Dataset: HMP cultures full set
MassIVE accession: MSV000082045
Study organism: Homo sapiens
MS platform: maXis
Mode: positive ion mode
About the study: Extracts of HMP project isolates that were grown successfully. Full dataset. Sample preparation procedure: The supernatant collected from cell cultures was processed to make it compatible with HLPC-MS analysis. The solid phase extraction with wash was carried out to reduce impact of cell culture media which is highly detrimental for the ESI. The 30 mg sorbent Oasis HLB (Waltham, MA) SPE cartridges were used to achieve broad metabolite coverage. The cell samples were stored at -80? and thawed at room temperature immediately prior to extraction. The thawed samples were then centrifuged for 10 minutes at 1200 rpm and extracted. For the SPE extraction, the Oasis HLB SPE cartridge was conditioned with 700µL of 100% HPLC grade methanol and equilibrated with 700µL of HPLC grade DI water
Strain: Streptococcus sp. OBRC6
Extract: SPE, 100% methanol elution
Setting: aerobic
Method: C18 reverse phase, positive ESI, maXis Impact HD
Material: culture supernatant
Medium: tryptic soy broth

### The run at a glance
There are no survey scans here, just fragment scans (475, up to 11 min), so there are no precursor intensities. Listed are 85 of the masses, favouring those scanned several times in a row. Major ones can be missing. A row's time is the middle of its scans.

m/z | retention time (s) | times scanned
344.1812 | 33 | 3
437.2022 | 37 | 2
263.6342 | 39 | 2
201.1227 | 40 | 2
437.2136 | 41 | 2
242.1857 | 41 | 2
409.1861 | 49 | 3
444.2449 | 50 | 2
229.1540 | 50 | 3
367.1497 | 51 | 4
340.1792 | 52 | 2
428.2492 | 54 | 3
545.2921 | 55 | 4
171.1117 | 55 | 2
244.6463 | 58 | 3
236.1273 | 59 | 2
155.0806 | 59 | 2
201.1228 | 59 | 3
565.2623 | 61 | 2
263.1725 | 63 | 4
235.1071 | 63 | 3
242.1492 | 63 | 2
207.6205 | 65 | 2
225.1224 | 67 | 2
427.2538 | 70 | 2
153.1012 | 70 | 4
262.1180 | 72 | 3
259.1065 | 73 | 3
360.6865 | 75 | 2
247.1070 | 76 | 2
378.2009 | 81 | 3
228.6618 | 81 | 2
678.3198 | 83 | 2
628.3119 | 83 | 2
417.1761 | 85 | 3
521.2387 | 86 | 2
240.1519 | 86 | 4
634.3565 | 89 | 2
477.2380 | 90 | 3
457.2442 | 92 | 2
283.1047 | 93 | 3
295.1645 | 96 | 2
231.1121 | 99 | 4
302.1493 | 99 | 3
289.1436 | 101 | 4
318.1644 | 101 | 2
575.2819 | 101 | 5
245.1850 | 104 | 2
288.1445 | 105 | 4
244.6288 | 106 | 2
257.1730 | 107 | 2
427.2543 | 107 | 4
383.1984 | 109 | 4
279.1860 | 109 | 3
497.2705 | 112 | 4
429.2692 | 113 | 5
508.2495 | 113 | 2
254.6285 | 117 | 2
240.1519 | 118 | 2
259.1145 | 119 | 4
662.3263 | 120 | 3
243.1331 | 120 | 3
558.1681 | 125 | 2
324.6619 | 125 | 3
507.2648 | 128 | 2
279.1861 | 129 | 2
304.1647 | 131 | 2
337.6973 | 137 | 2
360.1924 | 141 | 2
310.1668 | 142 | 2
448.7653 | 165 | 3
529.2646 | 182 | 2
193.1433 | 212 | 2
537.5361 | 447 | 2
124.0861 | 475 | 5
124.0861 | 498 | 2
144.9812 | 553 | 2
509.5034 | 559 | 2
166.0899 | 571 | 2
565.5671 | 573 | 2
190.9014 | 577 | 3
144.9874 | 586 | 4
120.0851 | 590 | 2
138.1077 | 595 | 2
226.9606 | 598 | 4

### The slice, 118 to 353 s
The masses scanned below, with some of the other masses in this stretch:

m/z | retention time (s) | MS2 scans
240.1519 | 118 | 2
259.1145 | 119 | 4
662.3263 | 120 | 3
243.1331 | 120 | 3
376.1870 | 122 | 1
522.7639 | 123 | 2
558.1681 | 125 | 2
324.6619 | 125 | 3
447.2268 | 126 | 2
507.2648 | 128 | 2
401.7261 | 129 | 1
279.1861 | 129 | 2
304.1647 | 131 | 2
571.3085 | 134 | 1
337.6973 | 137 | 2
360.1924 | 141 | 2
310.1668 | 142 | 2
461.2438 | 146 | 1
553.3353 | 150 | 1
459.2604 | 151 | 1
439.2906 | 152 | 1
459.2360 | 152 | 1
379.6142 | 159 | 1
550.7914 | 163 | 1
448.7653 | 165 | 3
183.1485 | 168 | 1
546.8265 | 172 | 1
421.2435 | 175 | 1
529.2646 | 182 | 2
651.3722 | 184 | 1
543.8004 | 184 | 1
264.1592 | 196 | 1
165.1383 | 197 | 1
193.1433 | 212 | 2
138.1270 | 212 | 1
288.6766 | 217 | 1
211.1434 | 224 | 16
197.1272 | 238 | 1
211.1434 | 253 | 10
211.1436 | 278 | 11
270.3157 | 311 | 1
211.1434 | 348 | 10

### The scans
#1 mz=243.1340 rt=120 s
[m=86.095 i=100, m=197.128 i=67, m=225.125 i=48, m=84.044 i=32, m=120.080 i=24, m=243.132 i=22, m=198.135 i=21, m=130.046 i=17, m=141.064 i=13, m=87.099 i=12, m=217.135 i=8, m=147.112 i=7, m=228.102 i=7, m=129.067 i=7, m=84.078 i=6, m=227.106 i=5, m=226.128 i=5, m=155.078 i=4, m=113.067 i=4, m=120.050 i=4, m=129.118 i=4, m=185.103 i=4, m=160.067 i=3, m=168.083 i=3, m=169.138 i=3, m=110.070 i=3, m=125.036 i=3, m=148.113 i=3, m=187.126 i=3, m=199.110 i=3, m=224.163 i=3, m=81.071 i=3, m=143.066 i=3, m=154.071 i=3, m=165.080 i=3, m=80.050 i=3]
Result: Ion C11H19N2O4+, likely [M+H]+ of C11H18N2O4; structure open. Class: Carboxylic acids and derivatives.
Ranked candidates for C11H18N2O4 [M+H]+: CC(C)CC1NC(=O)C(CCC(=O)O)NC1=O, p=0.38; Pyroglutamylleucine, CC(C)CC(NC(=O)C1CCC(=O)N1)C(=O)O, p=0.06; 3-(5-butan-2-yl-3,6-dioxopiperazin-2-yl)propanoic acid, CCC(C)C1NC(=O)C(CCC(=O)O)NC1=O, p=0.06; not listed, p=0.50
Peak formulas, by exact mass: 84.044: C4H6NO+; 86.095: C5H12N+; 141.064: C6H9N2O2+; 147.112: C6H15N2O2+ (C5H4O2 lost); 197.128: C10H17N2O2+ (CH2O2 lost); 243.132: C11H19N2O4+ (precursor)

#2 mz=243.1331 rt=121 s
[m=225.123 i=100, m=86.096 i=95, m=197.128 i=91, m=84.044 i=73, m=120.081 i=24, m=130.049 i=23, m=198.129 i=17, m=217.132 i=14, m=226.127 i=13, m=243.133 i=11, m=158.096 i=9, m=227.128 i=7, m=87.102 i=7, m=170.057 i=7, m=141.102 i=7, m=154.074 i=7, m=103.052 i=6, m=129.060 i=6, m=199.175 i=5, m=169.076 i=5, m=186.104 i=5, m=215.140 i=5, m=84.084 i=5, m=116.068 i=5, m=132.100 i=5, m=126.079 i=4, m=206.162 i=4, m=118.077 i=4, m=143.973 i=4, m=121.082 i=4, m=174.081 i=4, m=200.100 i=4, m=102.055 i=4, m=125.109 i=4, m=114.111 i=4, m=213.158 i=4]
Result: Ion C11H19N2O4+, likely [M+H]+ of C11H18N2O4; structure open. Class: Carboxylic acids and derivatives.
Ranked candidates for C11H18N2O4 [M+H]+: CC(C)CC1NC(=O)C(CCC(=O)O)NC1=O, p=0.38; Pyroglutamylleucine, CC(C)CC(NC(=O)C1CCC(=O)N1)C(=O)O, p=0.06; 3-(5-butan-2-yl-3,6-dioxopiperazin-2-yl)propanoic acid, CCC(C)C1NC(=O)C(CCC(=O)O)NC1=O, p=0.06; not listed, p=0.50
Peak formulas, by exact mass: 84.044: C4H6NO+; 86.096: C5H12N+; 102.055: C4H8NO2+; 130.049: C5H8NO3+; 141.102: C7H13N2O+; 197.128: C10H17N2O2+ (CH2O2 lost); 225.123: C11H17N2O3+ (H2O lost); 243.133: C11H19N2O4+ (precursor)

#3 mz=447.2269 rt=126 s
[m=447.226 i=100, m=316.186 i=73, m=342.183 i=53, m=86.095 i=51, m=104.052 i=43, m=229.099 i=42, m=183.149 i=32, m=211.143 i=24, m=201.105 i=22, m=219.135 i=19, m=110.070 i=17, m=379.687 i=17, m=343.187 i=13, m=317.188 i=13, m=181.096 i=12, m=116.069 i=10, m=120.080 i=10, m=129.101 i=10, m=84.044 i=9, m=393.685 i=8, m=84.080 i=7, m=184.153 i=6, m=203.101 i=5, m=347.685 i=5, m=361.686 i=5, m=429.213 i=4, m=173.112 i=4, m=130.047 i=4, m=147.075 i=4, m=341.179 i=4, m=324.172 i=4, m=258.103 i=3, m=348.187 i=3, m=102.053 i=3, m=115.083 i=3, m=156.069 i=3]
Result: Ion C19H35N4O6S+, likely [M+H]+ of C19H34N4O6S; structure open.
Ranked candidates for C19H34N4O6S [M+H]+: CSCCC(N)C(=O)N1CCCC1C(=O)NC(CC(C)C)C(=O)NC(CO)C(=O)O (in silico), p=0.08; CCC(C)C(NC(=O)C1CCCN1C(=O)C(N)CCSC)C(=O)NC(CO)C(=O)O (in silico), p=0.07; not listed, p=0.85
Peak formulas, by exact mass: 84.044: C4H6NO+; 84.080: C5H10N+; 104.052: C4H10NS+; 110.070: C5H8N3+; 129.101: C6H13N2O+; 147.075: C5H11N2O3+; 181.096: C9H13N2O2+; 183.149: C10H19N2O+; 201.105: C9H17N2OS+; 203.101: C8H15N2O4+; 211.143: C11H19N2O2+; 219.135: C9H19N2O4+; 316.186: C14H26N3O5+; 324.172: C16H26N3O2S+; 429.213: C19H33N4O5S+ (H2O lost); 447.226: C19H35N4O6S+ (precursor)

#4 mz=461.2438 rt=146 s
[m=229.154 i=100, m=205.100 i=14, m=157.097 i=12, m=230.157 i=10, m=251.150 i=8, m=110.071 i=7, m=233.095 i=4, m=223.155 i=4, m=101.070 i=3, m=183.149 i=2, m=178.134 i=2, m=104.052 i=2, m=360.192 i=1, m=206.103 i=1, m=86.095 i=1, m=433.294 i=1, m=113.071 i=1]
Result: Composition C20H37N4O6S+; not identified further. Class: Carboxylic acids and derivatives.
Peak formulas, by exact mass: 110.071: C5H8N3+; 157.097: C7H13N2O2+; 229.154: C11H21N2O3+

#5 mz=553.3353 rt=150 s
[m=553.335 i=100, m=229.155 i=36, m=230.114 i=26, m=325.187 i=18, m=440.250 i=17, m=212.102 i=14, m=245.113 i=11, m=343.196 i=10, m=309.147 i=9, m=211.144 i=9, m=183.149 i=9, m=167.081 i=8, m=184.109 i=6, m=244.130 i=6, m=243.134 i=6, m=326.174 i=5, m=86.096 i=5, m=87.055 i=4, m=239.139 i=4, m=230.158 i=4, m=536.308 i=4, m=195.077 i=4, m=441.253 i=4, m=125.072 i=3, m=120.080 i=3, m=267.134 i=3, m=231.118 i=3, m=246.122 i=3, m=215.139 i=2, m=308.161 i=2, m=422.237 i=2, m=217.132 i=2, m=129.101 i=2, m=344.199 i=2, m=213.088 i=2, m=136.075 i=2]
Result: Ion C26H45N6O7+, likely [M+H]+ of C26H44N6O7; structure open.
Peak formulas, by exact mass: 86.096: C5H12N+; 87.055: C3H7N2O+; 125.072: C6H9N2O+; 136.075: C8H10NO+; 167.081: C8H11N2O2+; 183.149: C10H19N2O+; 195.077: C9H11N2O3+; 211.144: C11H19N2O2+; 212.102: C9H14N3O3+; 213.088: C10H9N6+; 215.139: C10H19N2O3+; 217.132: C13H17N2O+; 229.155: C11H21N2O3+; 239.139: C12H19N2O3+; 308.161: C15H22N3O4+; 325.187: C15H25N4O4+; 326.174: C17H26O6+•; 343.196: C15H27N4O5+; 422.237: C20H32N5O5+; 536.308: C26H42N5O7+ (NH3 lost); 553.335: C26H45N6O7+ (precursor)

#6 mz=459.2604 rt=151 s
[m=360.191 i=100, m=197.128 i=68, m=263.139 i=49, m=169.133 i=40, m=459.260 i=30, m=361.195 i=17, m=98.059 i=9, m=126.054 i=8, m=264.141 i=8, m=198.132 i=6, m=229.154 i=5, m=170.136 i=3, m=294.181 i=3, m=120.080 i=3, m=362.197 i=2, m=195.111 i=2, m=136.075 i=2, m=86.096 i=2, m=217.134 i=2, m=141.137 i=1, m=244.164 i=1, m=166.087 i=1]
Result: Ion C24H35N4O5+, likely [M+H]+ of C24H34N4O5; structure open. Class: Polypeptides.
Ranked candidates for C24H34N4O5 [M+H]+: CC(C)C(N)C(=O)N1CCCC1C(=O)N1CCCC1C(=O)NC(Cc1ccccc1)C(=O)O (in silico), p=0.23; not listed, p=0.77
Peak formulas, by exact mass: 98.059: C5H8NO+; 126.054: C6H8NO2+; 169.133: C9H17N2O+; 197.128: C10H17N2O2+; 229.154: C11H21N2O3+; 263.139: C14H19N2O3+; 360.191: C19H26N3O4+ (C5H9NO lost); 459.260: C24H35N4O5+ (precursor)

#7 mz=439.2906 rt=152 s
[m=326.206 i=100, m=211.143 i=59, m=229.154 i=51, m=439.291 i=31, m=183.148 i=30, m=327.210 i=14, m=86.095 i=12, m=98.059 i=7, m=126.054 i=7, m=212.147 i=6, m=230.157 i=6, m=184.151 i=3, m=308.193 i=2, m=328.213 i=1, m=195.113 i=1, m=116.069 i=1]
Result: Ion C22H39N4O5+, likely [M+H]+ of C22H38N4O5; structure open. Class: Polypeptides.
Ranked candidates for C22H38N4O5 [M+H]+: CC(C)CC(N)C(=O)N1CCCC1C(=O)N1CCCC1C(=O)NC(CC(C)C)C(=O)O, p=0.09; CCC(C)C(N)C(=O)N1CCCC1C(=O)N1CCCC1C(=O)NC(CC(C)C)C(=O)O (in silico), p=0.07; CCC(C)C(NC(=O)C1CCCN1C(=O)C1CCCN1C(=O)C(N)CC(C)C)C(=O)O (in silico), p=0.04; CCC(C)C(N)C(=O)N1CCCC1C(=O)N1CCCC1C(=O)NC(C(=O)O)C(C)CC (in silico), p=0.04; not listed, p=0.76
Peak formulas, by exact mass: 86.095: C5H12N+; 98.059: C5H8NO+; 126.054: C6H8NO2+; 183.148: C10H19N2O+; 211.143: C11H19N2O2+; 229.154: C11H21N2O3+; 326.206: C16H28N3O4+; 439.291: C22H39N4O5+ (precursor)

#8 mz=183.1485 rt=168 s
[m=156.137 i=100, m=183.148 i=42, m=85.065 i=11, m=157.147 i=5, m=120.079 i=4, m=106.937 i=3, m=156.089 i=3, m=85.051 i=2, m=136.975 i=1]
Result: Ion C10H19N2O+, likely [M+H]+ of C10H18N2O; structure open.
Peak formulas, by exact mass: 85.065: C5H9O+ (C5H10N2 lost); 156.137: C9H18NO+ (HCN lost); 183.148: C10H19N2O+ (precursor)

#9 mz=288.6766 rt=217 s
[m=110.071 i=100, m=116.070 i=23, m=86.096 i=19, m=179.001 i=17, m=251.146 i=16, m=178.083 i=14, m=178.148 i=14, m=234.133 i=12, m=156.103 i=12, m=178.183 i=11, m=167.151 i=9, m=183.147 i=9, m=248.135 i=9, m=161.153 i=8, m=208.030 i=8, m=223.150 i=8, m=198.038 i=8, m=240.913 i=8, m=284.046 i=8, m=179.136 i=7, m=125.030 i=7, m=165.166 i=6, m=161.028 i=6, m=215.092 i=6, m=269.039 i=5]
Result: Low-mass fragments fit 86.096 C5H12N+. Possible markers: 86.096 (leucine or isoleucine immonium).

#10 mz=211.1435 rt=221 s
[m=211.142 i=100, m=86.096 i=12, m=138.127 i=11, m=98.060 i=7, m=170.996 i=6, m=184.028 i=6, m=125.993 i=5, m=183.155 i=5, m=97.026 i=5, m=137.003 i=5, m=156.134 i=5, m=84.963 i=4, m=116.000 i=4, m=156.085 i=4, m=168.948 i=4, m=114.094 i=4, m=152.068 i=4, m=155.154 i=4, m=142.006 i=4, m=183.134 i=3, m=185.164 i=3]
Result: [M+H]+ of C11H18N2O2; a weak lead is Cyclo(proline-leucine), CC(C)CC1NC(=O)C2CCCN2C1=O or something close to it.

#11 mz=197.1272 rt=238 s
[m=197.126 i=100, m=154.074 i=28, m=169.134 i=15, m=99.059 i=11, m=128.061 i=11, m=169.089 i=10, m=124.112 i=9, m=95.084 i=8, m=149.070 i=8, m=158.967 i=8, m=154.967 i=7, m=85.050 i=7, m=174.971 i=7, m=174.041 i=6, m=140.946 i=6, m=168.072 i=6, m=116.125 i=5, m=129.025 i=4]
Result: Ion C10H17N2O2+, likely [M+H]+ of C10H16N2O2; structure open. A better scan would help confirm this.
Peak formulas, by exact mass: 95.084: C7H11+; 124.112: C8H14N+ (C2H3NO2 lost); 128.061: C10H8+•; 149.070: C8H9N2O+; 154.074: C7H10N2O2+•; 169.134: C9H17N2O+ (CO lost); 197.126: C10H17N2O2+ (precursor)

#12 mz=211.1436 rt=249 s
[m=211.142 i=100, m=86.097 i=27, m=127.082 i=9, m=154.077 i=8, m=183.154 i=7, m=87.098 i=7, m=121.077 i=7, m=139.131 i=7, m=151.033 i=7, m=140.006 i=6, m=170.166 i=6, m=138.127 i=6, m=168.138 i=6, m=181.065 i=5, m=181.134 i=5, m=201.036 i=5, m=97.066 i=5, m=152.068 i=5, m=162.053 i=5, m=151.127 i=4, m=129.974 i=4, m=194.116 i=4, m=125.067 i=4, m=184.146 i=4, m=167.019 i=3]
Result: Ion C11H19N2O2+, likely [M+H]+ of C11H18N2O2; structure open.

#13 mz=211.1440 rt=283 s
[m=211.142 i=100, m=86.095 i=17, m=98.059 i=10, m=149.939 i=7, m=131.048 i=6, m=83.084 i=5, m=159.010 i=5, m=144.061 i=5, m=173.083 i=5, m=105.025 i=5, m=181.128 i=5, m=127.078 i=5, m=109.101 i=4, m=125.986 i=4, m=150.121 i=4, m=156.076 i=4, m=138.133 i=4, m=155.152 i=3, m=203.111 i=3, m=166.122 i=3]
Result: Ion C11H19N2O2+, likely [M+H]+ of C11H18N2O2; structure open.

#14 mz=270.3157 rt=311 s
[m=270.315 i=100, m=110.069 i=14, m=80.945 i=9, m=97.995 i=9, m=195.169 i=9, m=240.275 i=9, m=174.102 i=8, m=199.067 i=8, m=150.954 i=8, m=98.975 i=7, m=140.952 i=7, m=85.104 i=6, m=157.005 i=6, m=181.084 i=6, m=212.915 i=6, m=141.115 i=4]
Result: Best ion formula, uncertain: C18H40N+.

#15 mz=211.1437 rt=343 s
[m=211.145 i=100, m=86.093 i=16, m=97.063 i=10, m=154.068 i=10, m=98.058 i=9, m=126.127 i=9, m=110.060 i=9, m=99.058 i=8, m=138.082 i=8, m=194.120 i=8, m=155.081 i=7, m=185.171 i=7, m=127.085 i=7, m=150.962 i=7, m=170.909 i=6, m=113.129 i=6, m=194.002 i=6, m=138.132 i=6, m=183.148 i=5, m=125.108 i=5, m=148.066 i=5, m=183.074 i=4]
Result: Ion C11H19N2O2+, likely [M+H]+ of C11H18N2O2; structure open.

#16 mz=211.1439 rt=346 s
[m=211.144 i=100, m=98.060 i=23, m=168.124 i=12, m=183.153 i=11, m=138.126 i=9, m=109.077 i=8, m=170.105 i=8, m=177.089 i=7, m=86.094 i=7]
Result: Ion C11H19N2O2+, likely [M+H]+ of C11H18N2O2; structure open. Class: Carboxylic acids and derivatives.
Ranked candidates for C11H18N2O2 [M+H]+: Cyclo(proline-leucine), CC(C)CC1NC(=O)C2CCCN2C1=O, p=0.09; CCCCC1NC(=O)C2CCCN2C1=O, p=0.04; not listed, p=0.87
Peak formulas, by exact mass: 98.060: C5H8NO+; 109.077: C6H9N2+; 138.126: C9H16N+ (C2H3NO2 lost); 211.144: C11H19N2O2+ (precursor)

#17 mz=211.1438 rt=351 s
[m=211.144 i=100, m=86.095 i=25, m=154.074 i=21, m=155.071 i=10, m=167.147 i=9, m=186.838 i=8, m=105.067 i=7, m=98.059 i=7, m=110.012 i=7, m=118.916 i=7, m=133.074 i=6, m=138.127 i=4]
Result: Ion C11H19N2O2+, likely [M+H]+ of C11H18N2O2; structure open. Class: Carboxylic acids and derivatives.
Ranked candidates for C11H18N2O2 [M+H]+: Cyclo(proline-leucine), CC(C)CC1NC(=O)C2CCCN2C1=O, p=0.34; CCCCC1NC(=O)C2CCCN2C1=O, p=0.03; not listed, p=0.63
Peak formulas, by exact mass: 86.095: C5H12N+; 98.059: C5H8NO+; 105.067: C3H9N2O2+; 138.127: C9H16N+ (C2H3NO2 lost); 154.074: C7H10N2O2+•; 211.144: C11H19N2O2+ (precursor)

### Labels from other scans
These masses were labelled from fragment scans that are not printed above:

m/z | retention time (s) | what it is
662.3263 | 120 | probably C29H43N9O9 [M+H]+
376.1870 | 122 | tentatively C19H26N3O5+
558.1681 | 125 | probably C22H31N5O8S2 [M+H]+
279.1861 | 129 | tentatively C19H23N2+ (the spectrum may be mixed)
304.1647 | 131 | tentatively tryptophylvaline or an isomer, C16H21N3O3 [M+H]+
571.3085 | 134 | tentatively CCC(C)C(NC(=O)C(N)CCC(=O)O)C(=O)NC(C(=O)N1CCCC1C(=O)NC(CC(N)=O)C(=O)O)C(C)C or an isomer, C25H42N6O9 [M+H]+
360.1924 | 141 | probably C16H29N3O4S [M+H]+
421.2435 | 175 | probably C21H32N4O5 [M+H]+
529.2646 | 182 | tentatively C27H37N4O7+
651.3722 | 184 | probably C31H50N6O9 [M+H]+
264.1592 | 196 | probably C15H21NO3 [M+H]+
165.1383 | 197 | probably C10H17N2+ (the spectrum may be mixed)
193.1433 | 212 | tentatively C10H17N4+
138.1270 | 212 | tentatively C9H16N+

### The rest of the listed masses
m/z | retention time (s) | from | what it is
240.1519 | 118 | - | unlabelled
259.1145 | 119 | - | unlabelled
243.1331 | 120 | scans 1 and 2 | probably C11H18N2O4 [M+H]+
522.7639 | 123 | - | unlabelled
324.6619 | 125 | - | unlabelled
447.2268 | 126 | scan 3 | probably C19H34N4O6S [M+H]+
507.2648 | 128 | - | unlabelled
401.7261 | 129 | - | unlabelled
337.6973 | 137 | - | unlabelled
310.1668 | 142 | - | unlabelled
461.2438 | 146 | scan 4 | C20H37N4O6S+
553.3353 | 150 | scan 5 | probably C26H44N6O7 [M+H]+
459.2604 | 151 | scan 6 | probably C24H34N4O5 [M+H]+
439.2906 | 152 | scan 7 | probably C22H38N4O5 [M+H]+
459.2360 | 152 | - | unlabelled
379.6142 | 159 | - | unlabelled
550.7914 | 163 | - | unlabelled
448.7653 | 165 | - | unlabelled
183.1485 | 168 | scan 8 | probably C10H18N2O [M+H]+
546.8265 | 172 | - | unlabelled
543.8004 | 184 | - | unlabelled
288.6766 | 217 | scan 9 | unlabelled
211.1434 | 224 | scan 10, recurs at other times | tentatively Cyclo(proline-leucine) or an isomer, C11H18N2O2 [M+H]+ (perhaps background, or a peak's tail)
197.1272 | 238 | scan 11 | probably C10H16N2O2 [M+H]+
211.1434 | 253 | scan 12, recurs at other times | probably C11H18N2O2 [M+H]+ (perhaps background, or a peak's tail)
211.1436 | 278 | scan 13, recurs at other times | probably C11H18N2O2 [M+H]+ (perhaps background, or a peak's tail)
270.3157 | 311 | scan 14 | tentatively C18H40N+
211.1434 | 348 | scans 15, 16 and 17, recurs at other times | probably C11H18N2O2 [M+H]+ (perhaps background, or a peak's tail)